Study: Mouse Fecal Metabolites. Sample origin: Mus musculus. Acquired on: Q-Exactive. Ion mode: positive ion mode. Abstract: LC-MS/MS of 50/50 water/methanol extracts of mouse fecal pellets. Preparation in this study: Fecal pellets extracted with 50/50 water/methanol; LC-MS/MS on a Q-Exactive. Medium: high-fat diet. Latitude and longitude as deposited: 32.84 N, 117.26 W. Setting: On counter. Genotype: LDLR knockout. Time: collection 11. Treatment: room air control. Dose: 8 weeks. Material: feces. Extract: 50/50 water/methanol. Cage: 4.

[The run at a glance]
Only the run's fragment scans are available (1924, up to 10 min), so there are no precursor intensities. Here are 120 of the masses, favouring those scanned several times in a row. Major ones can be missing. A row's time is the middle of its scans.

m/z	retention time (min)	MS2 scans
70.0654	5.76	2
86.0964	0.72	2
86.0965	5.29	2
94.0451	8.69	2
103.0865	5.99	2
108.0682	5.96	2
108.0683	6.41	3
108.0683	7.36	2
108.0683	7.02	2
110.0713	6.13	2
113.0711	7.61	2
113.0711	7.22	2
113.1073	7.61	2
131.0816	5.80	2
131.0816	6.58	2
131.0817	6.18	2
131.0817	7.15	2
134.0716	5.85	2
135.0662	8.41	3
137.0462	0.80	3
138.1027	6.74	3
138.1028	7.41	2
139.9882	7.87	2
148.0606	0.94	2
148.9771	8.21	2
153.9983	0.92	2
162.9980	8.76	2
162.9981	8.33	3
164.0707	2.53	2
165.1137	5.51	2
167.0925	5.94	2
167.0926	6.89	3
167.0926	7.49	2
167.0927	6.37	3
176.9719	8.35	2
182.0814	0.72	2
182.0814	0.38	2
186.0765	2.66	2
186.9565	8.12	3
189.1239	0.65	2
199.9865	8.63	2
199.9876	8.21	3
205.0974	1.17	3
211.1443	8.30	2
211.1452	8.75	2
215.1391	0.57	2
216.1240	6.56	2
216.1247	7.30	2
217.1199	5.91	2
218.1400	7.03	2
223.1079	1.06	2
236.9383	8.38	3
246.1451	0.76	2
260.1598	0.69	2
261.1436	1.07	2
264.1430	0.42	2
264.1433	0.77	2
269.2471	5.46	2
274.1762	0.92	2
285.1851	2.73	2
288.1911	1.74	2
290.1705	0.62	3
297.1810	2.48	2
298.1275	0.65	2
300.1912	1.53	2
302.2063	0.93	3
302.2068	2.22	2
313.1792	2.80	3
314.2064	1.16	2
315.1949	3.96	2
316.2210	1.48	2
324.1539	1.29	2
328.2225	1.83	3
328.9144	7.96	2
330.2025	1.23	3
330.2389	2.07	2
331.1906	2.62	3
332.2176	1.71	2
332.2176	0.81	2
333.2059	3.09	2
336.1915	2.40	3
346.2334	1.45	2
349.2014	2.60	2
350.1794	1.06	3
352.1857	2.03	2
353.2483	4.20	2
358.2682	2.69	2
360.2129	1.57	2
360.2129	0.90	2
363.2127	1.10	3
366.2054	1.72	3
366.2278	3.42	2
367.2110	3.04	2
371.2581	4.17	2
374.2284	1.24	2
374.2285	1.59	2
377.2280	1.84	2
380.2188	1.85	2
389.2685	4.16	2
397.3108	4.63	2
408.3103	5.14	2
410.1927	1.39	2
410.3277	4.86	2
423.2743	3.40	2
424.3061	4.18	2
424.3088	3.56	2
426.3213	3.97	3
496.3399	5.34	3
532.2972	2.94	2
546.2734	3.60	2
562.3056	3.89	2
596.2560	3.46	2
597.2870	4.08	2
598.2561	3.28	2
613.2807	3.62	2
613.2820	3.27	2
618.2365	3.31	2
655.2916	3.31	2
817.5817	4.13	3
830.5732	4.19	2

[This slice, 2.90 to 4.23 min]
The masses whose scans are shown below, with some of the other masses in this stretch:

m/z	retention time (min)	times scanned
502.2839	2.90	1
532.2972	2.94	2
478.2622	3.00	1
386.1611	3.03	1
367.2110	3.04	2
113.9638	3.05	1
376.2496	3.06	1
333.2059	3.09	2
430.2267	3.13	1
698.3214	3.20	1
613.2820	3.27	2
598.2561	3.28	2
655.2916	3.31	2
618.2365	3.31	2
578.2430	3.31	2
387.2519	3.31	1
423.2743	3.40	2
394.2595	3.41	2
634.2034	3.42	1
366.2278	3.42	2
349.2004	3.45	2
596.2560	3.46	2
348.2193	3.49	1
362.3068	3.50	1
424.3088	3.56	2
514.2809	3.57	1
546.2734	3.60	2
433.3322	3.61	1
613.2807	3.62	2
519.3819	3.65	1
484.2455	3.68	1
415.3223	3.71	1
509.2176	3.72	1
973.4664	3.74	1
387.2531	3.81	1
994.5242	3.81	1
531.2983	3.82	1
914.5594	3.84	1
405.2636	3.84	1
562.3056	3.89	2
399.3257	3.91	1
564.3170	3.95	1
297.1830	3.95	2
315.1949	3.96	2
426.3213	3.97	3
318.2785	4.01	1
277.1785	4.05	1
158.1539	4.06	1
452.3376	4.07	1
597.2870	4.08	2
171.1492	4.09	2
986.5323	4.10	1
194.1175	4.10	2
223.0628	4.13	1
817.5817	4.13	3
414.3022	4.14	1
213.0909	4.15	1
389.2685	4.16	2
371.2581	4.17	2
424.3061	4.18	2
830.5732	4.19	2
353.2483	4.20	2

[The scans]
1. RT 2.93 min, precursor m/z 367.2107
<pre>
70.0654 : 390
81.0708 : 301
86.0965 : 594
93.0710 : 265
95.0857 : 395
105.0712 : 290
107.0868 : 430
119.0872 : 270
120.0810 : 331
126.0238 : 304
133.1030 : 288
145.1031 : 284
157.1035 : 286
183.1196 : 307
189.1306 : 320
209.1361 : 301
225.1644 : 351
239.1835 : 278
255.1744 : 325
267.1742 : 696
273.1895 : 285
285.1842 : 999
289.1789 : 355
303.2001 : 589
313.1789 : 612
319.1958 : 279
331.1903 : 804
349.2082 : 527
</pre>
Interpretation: Neutral losses: 2 H2O to 331.1903, 3 H2O to 313.1789. By mass alone: 120.0810 C8H10N+, 95.0857 C7H11+, 93.0710 C7H9+, 86.0965 C5H12N+, 81.0708 C6H9+, 70.0654 C4H8N+.

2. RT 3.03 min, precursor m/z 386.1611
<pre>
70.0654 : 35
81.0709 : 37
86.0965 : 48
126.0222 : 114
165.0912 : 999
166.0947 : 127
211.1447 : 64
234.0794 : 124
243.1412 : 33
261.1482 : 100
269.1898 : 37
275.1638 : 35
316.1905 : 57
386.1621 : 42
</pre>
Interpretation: Tentatively alpha-CEHC taurine, Cc1c(C)c2c(c(C)c1O)CCC(C)(CCC(=O)NCCS(=O)(=O)O)O2 (C18H27NO6S, [M+H]+). Confidence 0.67.
Structure candidates for C18H27NO6S [M+H]+, most likely first: 0.67 alpha-CEHC taurine, Cc1c(C)c2c(c(C)c1O)CCC(C)(CCC(=O)NCCS(=O)(=O)O)O2; 0.33 none of these
Peak formulas, by exact mass: 386.1621 precursor; 261.1482 C16H21O3+ loss of C2H7NO3S; 234.0794 C9H16NO4S+ loss of C9H12O2; 165.0912 C10H13O2+; 126.0222 C2H8NO3S+; 86.0965 C5H12N+

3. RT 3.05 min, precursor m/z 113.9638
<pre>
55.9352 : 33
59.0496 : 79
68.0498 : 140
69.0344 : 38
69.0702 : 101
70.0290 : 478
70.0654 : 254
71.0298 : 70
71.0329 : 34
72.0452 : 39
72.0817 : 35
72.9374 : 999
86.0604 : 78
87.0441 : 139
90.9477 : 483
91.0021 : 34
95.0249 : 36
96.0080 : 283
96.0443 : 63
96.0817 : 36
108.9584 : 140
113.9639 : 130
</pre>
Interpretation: Probably not a sample metabolite as such: iron adduct ion, FeC2H4NO+. Confidence 0.97.

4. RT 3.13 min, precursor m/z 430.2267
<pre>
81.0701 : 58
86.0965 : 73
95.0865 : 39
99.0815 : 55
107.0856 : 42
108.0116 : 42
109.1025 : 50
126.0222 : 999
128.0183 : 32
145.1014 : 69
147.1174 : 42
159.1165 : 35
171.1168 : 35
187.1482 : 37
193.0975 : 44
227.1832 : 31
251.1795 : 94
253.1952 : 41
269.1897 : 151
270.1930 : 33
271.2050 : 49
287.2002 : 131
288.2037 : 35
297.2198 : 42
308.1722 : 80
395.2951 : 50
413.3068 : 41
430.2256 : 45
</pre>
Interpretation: Precursor ion composition C21H36NO6S+; no structure assigned.
Peak formulas, by exact mass: 430.2256 precursor; 287.2002 C19H27O2+; 271.2050 C19H27O+; 269.1897 C19H25O+; 253.1952 C19H25+; 251.1795 C19H23+; 147.1174 C11H15+; 145.1014 C11H13+; 126.0222 C2H8NO3S+; 108.0116 C2H6NO2S+; 107.0856 C8H11+; 99.0815 C6H11O+; 86.0965 C5H12N+; 81.0701 C6H9+

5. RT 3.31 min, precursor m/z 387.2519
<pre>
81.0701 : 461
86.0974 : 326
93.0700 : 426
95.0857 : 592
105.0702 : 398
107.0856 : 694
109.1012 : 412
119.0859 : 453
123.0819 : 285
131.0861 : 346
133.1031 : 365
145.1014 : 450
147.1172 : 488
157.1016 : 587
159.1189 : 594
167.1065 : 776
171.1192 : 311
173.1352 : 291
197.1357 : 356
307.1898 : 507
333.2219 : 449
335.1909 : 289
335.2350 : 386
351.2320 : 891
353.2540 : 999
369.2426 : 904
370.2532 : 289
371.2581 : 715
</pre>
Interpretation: Neutral losses: H2O to 369.2426, 2 H2O to 351.2320, 3 H2O to 333.2219. By mass alone: 157.1016 C12H13+, 147.1172 C11H15+, 145.1014 C11H13+, 131.0861 C10H11+, 119.0859 C9H11+, 109.1012 C8H13+, 107.0856 C8H11+, 105.0702 C8H9+, 95.0857 C7H11+, 93.0700 C7H9+, 86.0974 C5H12N+, 81.0701 C6H9+.

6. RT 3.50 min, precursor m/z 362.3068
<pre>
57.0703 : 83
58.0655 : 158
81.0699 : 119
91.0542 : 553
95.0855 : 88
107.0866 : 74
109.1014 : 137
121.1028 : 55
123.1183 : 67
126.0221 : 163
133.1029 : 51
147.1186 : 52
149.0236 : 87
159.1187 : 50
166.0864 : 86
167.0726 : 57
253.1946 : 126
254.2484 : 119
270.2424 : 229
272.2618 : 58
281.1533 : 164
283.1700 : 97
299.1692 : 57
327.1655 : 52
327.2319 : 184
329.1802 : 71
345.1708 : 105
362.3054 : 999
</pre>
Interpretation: Best ion formula, uncertain: C23H40NO2+. Confidence 0.75.
Peak formulas, by exact mass: 362.3054 precursor; 270.2424 C16H32NO2+ loss of C7H8; 254.2484 C16H32NO+ loss of C7H8O; 166.0864 C9H12NO2+ loss of C14H28; 109.1014 C8H13+; 107.0866 C8H11+; 95.0855 C7H11+; 91.0542 C7H7+; 81.0699 C6H9+; 58.0655 C3H8N+; 57.0703 C4H9+

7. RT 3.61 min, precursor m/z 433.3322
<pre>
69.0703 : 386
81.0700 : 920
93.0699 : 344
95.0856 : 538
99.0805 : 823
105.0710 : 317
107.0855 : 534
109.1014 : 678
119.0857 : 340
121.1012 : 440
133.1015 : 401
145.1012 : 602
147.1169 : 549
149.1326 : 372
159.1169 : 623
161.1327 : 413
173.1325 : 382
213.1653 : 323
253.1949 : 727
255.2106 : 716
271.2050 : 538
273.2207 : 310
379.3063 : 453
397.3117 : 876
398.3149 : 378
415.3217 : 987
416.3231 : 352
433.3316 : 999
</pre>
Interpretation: Level 3: related to the [M+H-2H2O]+ ion of 5beta-Bufol, CC(CCCC(C)(O)CO)C1CCC2C3C(O)CC4CC(O)CCC4(C)C3CC(O)C12C, with +O (+15.9949 Da). (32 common, 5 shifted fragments) That gives C27H45O4+. The scaffold is a hypothesis.
Peak formulas, by exact mass: 433.3316 precursor; 415.3217 C27H43O3+ loss of H2O; 397.3117 C27H41O2+ loss of 2 H2O; 273.2207 C19H29O+ loss of C8H16O3; 271.2050 C19H27O+ loss of C8H18O3; 255.2106 C19H27+ loss of C8H18O4; 213.1653 C16H21+; 173.1325 C13H17+; 161.1327 C12H17+; 159.1169 C12H15+; 149.1326 C11H17+; 147.1169 C11H15+; 145.1012 C11H13+; 133.1015 C10H13+; 121.1012 C9H13+; 119.0857 C9H11+; 109.1014 C8H13+; 107.0855 C8H11+; 105.0710 C8H9+; 95.0856 C7H11+

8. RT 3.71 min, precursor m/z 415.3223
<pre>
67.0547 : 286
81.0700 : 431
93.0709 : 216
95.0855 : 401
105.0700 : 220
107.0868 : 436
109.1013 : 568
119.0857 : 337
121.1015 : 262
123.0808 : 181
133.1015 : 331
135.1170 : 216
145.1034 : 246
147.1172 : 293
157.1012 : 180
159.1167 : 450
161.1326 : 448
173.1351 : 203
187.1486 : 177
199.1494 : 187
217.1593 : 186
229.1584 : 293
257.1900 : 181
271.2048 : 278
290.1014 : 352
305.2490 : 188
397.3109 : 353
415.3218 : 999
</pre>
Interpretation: Level 3: related to the [M+H]+ ion of 24-oxocholesterol (LMST01010133), CC(C)C(=O)CCC(C)C1CCC2C3CC=C4CC(O)CCC4(C)C3CCC12C, with +O -H2 (+13.9793 Da). 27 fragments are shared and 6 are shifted. Formula C27H42O3, [M+H]+. Treat the relationship as a lead only.
Peak formulas, by exact mass: 415.3218 precursor; 397.3109 C27H41O2+ loss of H2O; 271.2048 C19H27O+ loss of C8H16O2; 229.1584 C16H21O+ loss of C11H22O2; 217.1593 C15H21O+ loss of C12H22O2; 199.1494 C15H19+; 187.1486 C14H19+; 161.1326 C12H17+; 159.1167 C12H15+; 157.1012 C12H13+; 147.1172 C11H15+; 135.1170 C10H15+; 133.1015 C10H13+; 123.0808 C8H11O+; 121.1015 C9H13+; 119.0857 C9H11+; 109.1013 C8H13+; 105.0700 C8H9+; 95.0855 C7H11+; 93.0709 C7H9+; 81.0700 C6H9+

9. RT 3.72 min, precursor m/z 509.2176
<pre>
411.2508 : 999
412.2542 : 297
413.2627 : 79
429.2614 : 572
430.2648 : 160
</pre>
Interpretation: Level 3: related to the [M+Na]+ ion of a known compound, CC(CCC(=O)O)C1CCC2C3C(O)CC4CC(OS(=O)(=O)O)CCC4(C)C3CC(O)C12C, with -H2 (-2.0157 Da). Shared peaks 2, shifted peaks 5. That gives C24H38O8S ([M+Na]+). Reads as two fewer hydrogens (one more ring or double bond).
Peak formulas, by exact mass: 429.2614 C24H38NaO5+ loss of SO3; 411.2508 C24H36NaO4+ loss of H2O4S

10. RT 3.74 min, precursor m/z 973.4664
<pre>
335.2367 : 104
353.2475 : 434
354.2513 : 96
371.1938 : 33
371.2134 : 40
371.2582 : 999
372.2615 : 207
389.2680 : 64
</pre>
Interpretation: Ion formula C48H77O16S2+; adduct and structure open. Another ion of the same compound would help confirm this. Confidence 0.97.
Peak formulas, by exact mass: 389.2680 C24H37O4+; 371.2582 C24H35O3+; 353.2475 C24H33O2+; 335.2367 C24H31O+

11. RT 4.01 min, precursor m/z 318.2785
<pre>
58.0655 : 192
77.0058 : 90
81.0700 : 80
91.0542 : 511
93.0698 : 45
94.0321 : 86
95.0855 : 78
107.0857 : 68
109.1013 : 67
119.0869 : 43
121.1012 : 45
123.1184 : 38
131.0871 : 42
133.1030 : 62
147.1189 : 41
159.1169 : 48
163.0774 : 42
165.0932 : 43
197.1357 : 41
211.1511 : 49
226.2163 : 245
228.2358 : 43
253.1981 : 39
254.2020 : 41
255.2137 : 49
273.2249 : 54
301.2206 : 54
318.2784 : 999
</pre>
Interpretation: C21H36NO+; most likely C21H36NO as [M]+. No structure assigned. Confidence 0.90.
Structure candidates for C21H36NO [M]+, most likely first: 0.17 CC(=O)CCCCCCCCCC[N+](C)(C)Cc1ccccc1 (in silico); 0.83 none of these
Peak formulas, by exact mass: 318.2784 precursor; 226.2163 C14H28NO+ loss of C7H8; 159.1169 C12H15+ loss of C9H21NO; 121.1012 C9H13+ loss of C12H23NO; 109.1013 C8H13+; 107.0857 C8H11+; 95.0855 C7H11+; 93.0698 C7H9+; 91.0542 C7H7+; 81.0700 C6H9+; 58.0655 C3H8N+

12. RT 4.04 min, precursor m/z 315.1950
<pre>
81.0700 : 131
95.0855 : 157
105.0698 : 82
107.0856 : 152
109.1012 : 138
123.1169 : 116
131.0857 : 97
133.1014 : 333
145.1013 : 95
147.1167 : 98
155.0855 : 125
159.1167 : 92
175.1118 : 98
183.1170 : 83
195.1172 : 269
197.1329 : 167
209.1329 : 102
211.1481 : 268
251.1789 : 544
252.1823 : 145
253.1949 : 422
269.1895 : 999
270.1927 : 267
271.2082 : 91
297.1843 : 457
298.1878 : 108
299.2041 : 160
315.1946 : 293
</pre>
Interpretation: Level 3: related to the [M+H]+ ion of 9-hydroxy-7-(2-hydroxypropan-2-yl)-1,4a-dimethyl-2,3,4,9,10,10a-hexahydrophenanthrene-1-carboxylic acid, CC(C)(O)c1ccc2c(c1)C(O)CC1C(C)(C(=O)O)CCCC21C, with -H2O (-18.0106 Da). 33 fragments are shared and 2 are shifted. That gives C20H27O3+. The scaffold is a hypothesis.
Peak formulas, by exact mass: 315.1946 precursor; 297.1843 C20H25O2+ loss of H2O; 269.1895 C19H25O+ loss of CH2O2; 251.1789 C19H23+ loss of CH2O2 + H2O; 211.1481 C16H19+ loss of C4H8O3; 209.1329 C16H17+ loss of C4H10O3; 195.1172 C15H15+ loss of C5H12O3; 183.1170 C14H15+ loss of C6H12O3; 175.1118 C12H15O+ loss of C8H12O2; 159.1167 C12H15+ loss of C8H12O3; 155.0855 C12H11+ loss of C8H16O3; 147.1167 C11H15+ loss of C9H12O3; 145.1013 C11H13+ loss of C9H14O3; 133.1014 C10H13+ loss of C10H14O3; 131.0857 C10H11+ loss of C10H16O3; 109.1012 C8H13+; 107.0856 C8H11+; 105.0698 C8H9+; 95.0855 C7H11+; 81.0700 C6H9+

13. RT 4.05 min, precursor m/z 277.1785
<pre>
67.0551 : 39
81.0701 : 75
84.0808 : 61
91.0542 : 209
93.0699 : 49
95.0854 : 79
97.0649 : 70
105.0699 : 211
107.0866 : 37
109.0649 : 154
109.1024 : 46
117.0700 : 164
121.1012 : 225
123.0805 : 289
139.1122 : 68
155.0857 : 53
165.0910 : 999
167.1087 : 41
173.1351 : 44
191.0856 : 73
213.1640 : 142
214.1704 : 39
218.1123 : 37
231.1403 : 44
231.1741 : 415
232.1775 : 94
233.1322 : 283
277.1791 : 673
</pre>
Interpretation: Tentatively 13-Keto-8(14)-Podocarpen-18-oic acid, CC1(C(=O)O)CCCC2(C)C3CCC(=O)C=C3CCC12 (C17H24O3, [M+H]+). Confidence 0.60.
Structure candidates for C17H24O3 [M+H]+, most likely first: 0.60 13-Keto-8(14)-Podocarpen-18-oic acid, CC1(C(=O)O)CCCC2(C)C3CCC(=O)C=C3CCC12; 0.40 none of these
Peak formulas, by exact mass: 277.1791 precursor; 231.1741 C16H23O+ loss of CH2O2; 213.1640 C16H21+ loss of CH2O2 + H2O; 165.0910 C10H13O2+ loss of C7H12O; 139.1122 C9H15O+ loss of C8H10O2; 123.0805 C8H11O+ loss of C9H14O2; 121.1012 C9H13+ loss of C8H12O3; 117.0700 C9H9+ loss of C8H16O3; 109.1024 C8H13+ loss of C9H12O3; 109.0649 C7H9O+ loss of C10H16O2; 105.0699 C8H9+ loss of C9H16O3; 97.0649 C6H9O+ loss of C11H16O2; 95.0854 C7H11+ loss of C10H14O3; 93.0699 C7H9+ loss of C10H16O3; 91.0542 C7H7+ loss of C10H18O3; 81.0701 C6H9+ loss of C11H16O3

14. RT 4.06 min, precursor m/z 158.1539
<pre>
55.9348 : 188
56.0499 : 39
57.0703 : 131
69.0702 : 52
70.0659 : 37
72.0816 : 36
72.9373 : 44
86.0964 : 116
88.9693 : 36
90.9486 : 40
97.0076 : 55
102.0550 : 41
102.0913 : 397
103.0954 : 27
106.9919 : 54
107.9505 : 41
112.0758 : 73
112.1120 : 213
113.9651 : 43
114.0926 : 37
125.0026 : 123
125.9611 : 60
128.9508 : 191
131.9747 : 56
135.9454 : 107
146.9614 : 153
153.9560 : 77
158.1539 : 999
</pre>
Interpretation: C9H20NO+; most likely C9H19NO as [M+H]+. No structure assigned.

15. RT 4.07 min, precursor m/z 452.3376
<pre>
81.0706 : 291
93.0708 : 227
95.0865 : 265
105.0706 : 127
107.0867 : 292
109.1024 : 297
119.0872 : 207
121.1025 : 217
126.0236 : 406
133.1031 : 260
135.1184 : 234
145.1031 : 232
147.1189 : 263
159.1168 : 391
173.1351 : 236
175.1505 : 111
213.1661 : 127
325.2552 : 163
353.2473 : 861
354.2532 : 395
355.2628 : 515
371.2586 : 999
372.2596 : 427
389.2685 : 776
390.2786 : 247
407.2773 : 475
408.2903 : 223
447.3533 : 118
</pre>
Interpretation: C26H46NO5+; most likely C26H42O5 as [M+NH4]+. No structure assigned. Confidence 0.77.
Structure candidates for C26H42O5 [M+NH4]+, most likely first: 0.10 CCOC(=O)CCC(C)C1CCC2C3C(O)CC4CC(O)CCC4(C)C3CC(=O)C12C (in silico); 0.90 none of these
Peak formulas, by exact mass: 408.2903 C24H40O5+•; 407.2773 C24H39O5+ loss of C2H7N; 390.2786 C24H38O4+•; 389.2685 C24H37O4+; 371.2586 C24H35O3+; 355.2628 C24H35O2+; 353.2473 C24H33O2+; 159.1168 C12H15+; 109.1024 C8H13+; 107.0867 C8H11+; 105.0706 C8H9+; 95.0865 C7H11+; 93.0708 C7H9+; 81.0706 C6H9+

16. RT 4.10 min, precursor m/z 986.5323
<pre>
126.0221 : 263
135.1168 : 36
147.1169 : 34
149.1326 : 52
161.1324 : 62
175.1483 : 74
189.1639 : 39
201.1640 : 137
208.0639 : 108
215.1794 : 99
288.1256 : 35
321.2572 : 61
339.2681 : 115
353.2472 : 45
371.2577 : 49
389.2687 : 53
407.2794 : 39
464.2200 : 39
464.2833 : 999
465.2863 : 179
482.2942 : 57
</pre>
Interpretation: By mass alone: 161.1324 C12H17+, 149.1326 C11H17+.

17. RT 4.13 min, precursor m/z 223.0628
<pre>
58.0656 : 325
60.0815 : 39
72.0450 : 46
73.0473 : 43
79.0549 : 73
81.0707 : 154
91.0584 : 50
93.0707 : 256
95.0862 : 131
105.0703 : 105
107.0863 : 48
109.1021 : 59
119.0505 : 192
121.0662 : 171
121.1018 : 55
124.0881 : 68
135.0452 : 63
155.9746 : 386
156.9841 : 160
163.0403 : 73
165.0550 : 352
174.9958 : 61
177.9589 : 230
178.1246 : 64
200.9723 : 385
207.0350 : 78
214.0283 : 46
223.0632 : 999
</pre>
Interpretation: Likely inorganic or metal-containing ion. A better scan would help confirm this. Confidence 0.77.

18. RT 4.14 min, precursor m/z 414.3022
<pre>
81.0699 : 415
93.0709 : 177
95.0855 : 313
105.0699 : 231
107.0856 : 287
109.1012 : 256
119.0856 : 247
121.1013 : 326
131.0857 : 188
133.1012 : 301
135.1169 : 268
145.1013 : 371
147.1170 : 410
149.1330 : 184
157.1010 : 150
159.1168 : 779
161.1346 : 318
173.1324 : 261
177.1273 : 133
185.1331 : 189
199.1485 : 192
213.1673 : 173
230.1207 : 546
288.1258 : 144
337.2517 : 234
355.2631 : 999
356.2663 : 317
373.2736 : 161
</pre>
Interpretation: Tentatively Glycoursodeoxycholic acid, CC(CCC(=O)NCC(=O)O)C1CCC2C3C(O)CC4CC(O)CCC4(C)C3CCC12C or a related isomer (C26H43NO5, [M+H-2H2O]+). Confidence 0.69. Class: Steroids and steroid derivatives.
Structure candidates, most likely first: 0.20 Glycoursodeoxycholic acid, CC(CCC(=O)NCC(=O)O)C1CCC2C3C(O)CC4CC(O)CCC4(C)C3CCC12C as [M+H-2H2O]+; 0.08 Glycohyodeoxycholic acid, CC(CCC(=O)NCC(=O)O)C1CCC2C3CC(O)C4CC(O)CCC4(C)C3CCC12C as [M+H-2H2O]+; 0.07 CC(CCC(=O)O)C1CCC2C3C(O)CC4CC(OC(=O)CN)CCC4(C)C3CCC12C as [M+H-2H2O]+; 0.04 CC(CCC(=O)NCC(=O)O)C1CCC2C3CC=C4CC(O)CCC4(C)C3CCC12C as [M+H-H2O]+; 0.61 none of these
Peak formulas, by exact mass: 373.2736 C24H37O3+ loss of C2H3N; 355.2631 C24H35O2+ loss of C2H5NO; 337.2517 C24H33O+ loss of C2H7NO2; 199.1485 C15H19+; 185.1331 C14H17+; 177.1273 C12H17O+; 173.1324 C13H17+; 159.1168 C12H15+; 157.1010 C12H13+; 149.1330 C11H17+; 147.1170 C11H15+; 145.1013 C11H13+; 135.1169 C10H15+; 133.1012 C10H13+; 131.0857 C10H11+; 121.1013 C9H13+; 119.0856 C9H11+; 109.1012 C8H13+; 107.0856 C8H11+; 105.0699 C8H9+; 95.0855 C7H11+; 93.0709 C7H9+; 81.0699 C6H9+

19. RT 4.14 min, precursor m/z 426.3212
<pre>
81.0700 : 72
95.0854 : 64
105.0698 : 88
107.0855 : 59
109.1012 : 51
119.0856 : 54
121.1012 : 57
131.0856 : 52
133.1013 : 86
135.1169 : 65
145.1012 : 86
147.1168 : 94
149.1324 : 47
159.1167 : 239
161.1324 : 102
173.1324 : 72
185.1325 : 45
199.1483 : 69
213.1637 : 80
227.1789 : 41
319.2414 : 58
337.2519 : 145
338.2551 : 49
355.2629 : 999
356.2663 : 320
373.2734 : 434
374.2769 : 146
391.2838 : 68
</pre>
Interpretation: Likely Muricholic acid, CC(CCC(=O)O)C1CCC2C3C(O)C(O)C4CC(O)CCC4(C)C3CCC12C (C24H40O5, [M+NH4]+). Confidence 0.73.
Structure candidates for C24H40O5 [M+NH4]+, most likely first: 0.73 Muricholic acid, CC(CCC(=O)O)C1CCC2C3C(O)C(O)C4CC(O)CCC4(C)C3CCC12C; 0.05 CC(CCC(=O)O)C1CCC2C3C(O)CC4CC(O)CCC4(C)C3C(O)CC12C; 0.22 none of these
Peak formulas, by exact mass: 391.2838 C24H39O4+ loss of H2O + NH3; 373.2734 C24H37O3+ loss of 2 H2O + NH3; 355.2629 C24H35O2+; 337.2519 C24H33O+; 227.1789 C17H23+; 213.1637 C16H21+; 199.1483 C15H19+; 185.1325 C14H17+; 173.1324 C13H17+; 161.1324 C12H17+; 159.1167 C12H15+; 149.1324 C11H17+; 147.1168 C11H15+; 145.1012 C11H13+; 135.1169 C10H15+; 133.1013 C10H13+; 131.0856 C10H11+; 121.1012 C9H13+; 119.0856 C9H11+; 109.1012 C8H13+; 107.0855 C8H11+; 105.0698 C8H9+; 95.0854 C7H11+; 81.0700 C6H9+

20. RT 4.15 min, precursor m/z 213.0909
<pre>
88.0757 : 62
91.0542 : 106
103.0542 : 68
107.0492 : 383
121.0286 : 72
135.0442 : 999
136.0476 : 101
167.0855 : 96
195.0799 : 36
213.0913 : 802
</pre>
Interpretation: Tentatively Pinosylvin, Oc1cc(O)cc(C=Cc2ccccc2)c1 (C14H12O2, [M+H]+). Confidence 0.62.
Structure candidates for C14H12O2 [M+H]+, most likely first: 0.62 Pinosylvin, Oc1cc(O)cc(C=Cc2ccccc2)c1; 0.04 2-phenyl-2,3-dihydro-1-benzofuran-4-ol, Oc1cccc2c1CC(c1ccccc1)O2; 0.34 none of these
Peak formulas, by exact mass: 213.0913 precursor; 167.0855 C13H11+ loss of CH2O2; 135.0442 C8H7O2+ loss of C6H6; 121.0286 C7H5O2+ loss of C7H8; 107.0492 C7H7O+ loss of C7H6O; 103.0542 C8H7+ loss of C6H6O2; 91.0542 C7H7+ loss of C7H6O2

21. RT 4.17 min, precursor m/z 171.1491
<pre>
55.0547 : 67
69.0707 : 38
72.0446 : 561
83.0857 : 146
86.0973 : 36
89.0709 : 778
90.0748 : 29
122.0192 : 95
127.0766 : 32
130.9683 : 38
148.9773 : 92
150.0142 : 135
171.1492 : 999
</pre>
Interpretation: Tentatively 3-Cyclohexyl-1,1-dimethylurea, CN(C)C(=O)NC1CCCCC1 (C9H18N2O, [M+H]+). Confidence 0.62.
Structure candidates for C9H18N2O [M+H]+, most likely first: 0.62 3-Cyclohexyl-1,1-dimethylurea, CN(C)C(=O)NC1CCCCC1; 0.38 none of these
Peak formulas, by exact mass: 171.1492 precursor; 89.0709 C3H9N2O+ loss of C6H10; 86.0973 C5H12N+ loss of C4H7NO; 83.0857 C6H11+ loss of C3H8N2O; 72.0446 C3H6NO+ loss of C6H13N; 69.0707 C5H9+ loss of C4H10N2O; 55.0547 C4H7+ loss of C5H12N2O

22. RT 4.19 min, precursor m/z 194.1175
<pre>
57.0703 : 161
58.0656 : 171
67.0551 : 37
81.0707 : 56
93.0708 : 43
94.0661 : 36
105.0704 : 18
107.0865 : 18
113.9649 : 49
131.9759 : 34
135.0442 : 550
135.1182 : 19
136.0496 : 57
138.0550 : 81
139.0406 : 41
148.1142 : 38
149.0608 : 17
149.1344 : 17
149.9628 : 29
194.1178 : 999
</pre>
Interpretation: C11H16NO2+; most likely C11H15NO2 as [M+H]+. No structure assigned. Confidence 0.82.
Peak formulas, by exact mass: 194.1178 precursor; 138.0550 C7H8NO2+ loss of C4H8; 135.0442 C8H7O2+ loss of C3H9N; 94.0661 C6H8N+ loss of C5H8O2; 93.0708 C7H9+ loss of C4H7NO2; 81.0707 C6H9+ loss of C5H7NO2; 67.0551 C5H7+ loss of C6H9NO2; 58.0656 C3H8N+ loss of C8H8O2; 57.0703 C4H9+ loss of C7H7NO2

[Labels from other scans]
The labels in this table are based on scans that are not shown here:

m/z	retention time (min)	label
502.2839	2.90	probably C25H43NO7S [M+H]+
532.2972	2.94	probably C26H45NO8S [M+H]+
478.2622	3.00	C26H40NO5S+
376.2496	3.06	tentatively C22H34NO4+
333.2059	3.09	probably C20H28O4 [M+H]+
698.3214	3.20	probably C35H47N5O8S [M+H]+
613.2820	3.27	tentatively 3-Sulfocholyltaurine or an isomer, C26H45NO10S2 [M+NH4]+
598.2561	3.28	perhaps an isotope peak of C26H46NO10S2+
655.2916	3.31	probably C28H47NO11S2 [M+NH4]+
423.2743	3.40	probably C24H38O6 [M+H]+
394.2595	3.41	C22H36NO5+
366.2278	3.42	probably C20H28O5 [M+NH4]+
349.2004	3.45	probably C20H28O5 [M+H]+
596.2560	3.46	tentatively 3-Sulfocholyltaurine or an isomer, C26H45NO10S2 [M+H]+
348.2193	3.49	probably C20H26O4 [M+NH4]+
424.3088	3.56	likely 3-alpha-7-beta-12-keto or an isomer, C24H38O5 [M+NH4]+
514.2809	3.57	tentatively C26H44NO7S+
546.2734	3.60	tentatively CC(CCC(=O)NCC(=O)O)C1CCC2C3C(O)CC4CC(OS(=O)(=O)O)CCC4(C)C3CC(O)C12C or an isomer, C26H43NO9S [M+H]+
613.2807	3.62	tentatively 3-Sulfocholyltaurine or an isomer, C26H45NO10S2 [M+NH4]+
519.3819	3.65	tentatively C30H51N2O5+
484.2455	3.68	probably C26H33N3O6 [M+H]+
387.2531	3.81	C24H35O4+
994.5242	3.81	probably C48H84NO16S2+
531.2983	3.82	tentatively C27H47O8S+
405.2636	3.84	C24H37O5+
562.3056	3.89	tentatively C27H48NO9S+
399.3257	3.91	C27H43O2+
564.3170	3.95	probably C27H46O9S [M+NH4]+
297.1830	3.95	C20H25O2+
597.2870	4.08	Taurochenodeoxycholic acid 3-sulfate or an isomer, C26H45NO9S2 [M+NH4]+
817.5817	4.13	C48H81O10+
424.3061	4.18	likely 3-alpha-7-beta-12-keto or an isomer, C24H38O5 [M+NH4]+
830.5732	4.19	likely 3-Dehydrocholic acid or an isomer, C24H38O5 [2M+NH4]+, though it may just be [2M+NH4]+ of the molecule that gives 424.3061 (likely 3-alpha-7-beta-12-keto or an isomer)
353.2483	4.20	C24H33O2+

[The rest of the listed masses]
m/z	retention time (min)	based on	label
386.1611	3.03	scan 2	tentatively alpha-CEHC taurine, C18H27NO6S [M+H]+
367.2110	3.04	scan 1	unknown
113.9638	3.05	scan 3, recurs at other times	probably an iron adduct ion (perhaps background, or a peak's tail)
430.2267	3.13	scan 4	C21H36NO6S+
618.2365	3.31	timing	probably [M+Na]+ of the molecule that gives 613.2820 (tentatively 3-Sulfocholyltaurine or an isomer)
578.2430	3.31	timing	probably [M+H-H2O]+ of the molecule that gives 613.2820 (tentatively 3-Sulfocholyltaurine or an isomer)
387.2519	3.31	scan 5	unknown
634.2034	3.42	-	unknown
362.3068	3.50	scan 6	tentatively C23H40NO2+
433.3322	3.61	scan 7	C27H45O4+
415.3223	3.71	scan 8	probably C27H42O3 [M+H]+
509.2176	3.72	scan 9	probably C24H38O8S [M+Na]+
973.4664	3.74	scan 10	probably C48H77O16S2+
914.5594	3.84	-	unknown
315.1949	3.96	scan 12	C20H27O3+
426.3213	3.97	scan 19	likely Muricholic acid, C24H40O5 [M+NH4]+
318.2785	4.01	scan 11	probably C21H36NO [M]+
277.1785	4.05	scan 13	tentatively 13-Keto-8(14)-Podocarpen-18-oic acid, C17H24O3 [M+H]+
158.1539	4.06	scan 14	probably C9H19NO [M+H]+
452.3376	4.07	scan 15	probably C26H42O5 [M+NH4]+
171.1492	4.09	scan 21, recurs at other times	tentatively 3-Cyclohexyl-1,1-dimethylurea, C9H18N2O [M+H]+ (perhaps background, or a peak's tail)
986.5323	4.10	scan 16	unknown
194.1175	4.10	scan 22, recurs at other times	probably C11H15NO2 [M+H]+ (perhaps background, or a peak's tail)
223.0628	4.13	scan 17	probably an inorganic or metal-containing ion
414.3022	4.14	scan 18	tentatively Glycoursodeoxycholic acid or an isomer, C26H43NO5 [M+H-2H2O]+
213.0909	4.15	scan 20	tentatively Pinosylvin, C14H12O2 [M+H]+
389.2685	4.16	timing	probably [M+H-H2O]+ of the molecule that gives 424.3061 (likely 3-alpha-7-beta-12-keto or an isomer)
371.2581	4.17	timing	probably [M+H-2H2O]+ of the molecule that gives 424.3061 (likely 3-alpha-7-beta-12-keto or an isomer)

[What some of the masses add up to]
- At 3.27 min, 3 masses probably come from one molecule, tentatively 3-Sulfocholyltaurine or an isomer (C26H45NO10S2): 613.2820 [M+NH4]+, 618.2365 [M+Na]+ and 578.2430 [M+H-H2O]+.
- At 4.18 min, 3 masses probably come from one molecule, likely 3-alpha-7-beta-12-keto or an isomer (C24H38O5): 424.3061 [M+NH4]+, 389.2685 [M+H-H2O]+ and 371.2581 [M+H-2H2O]+.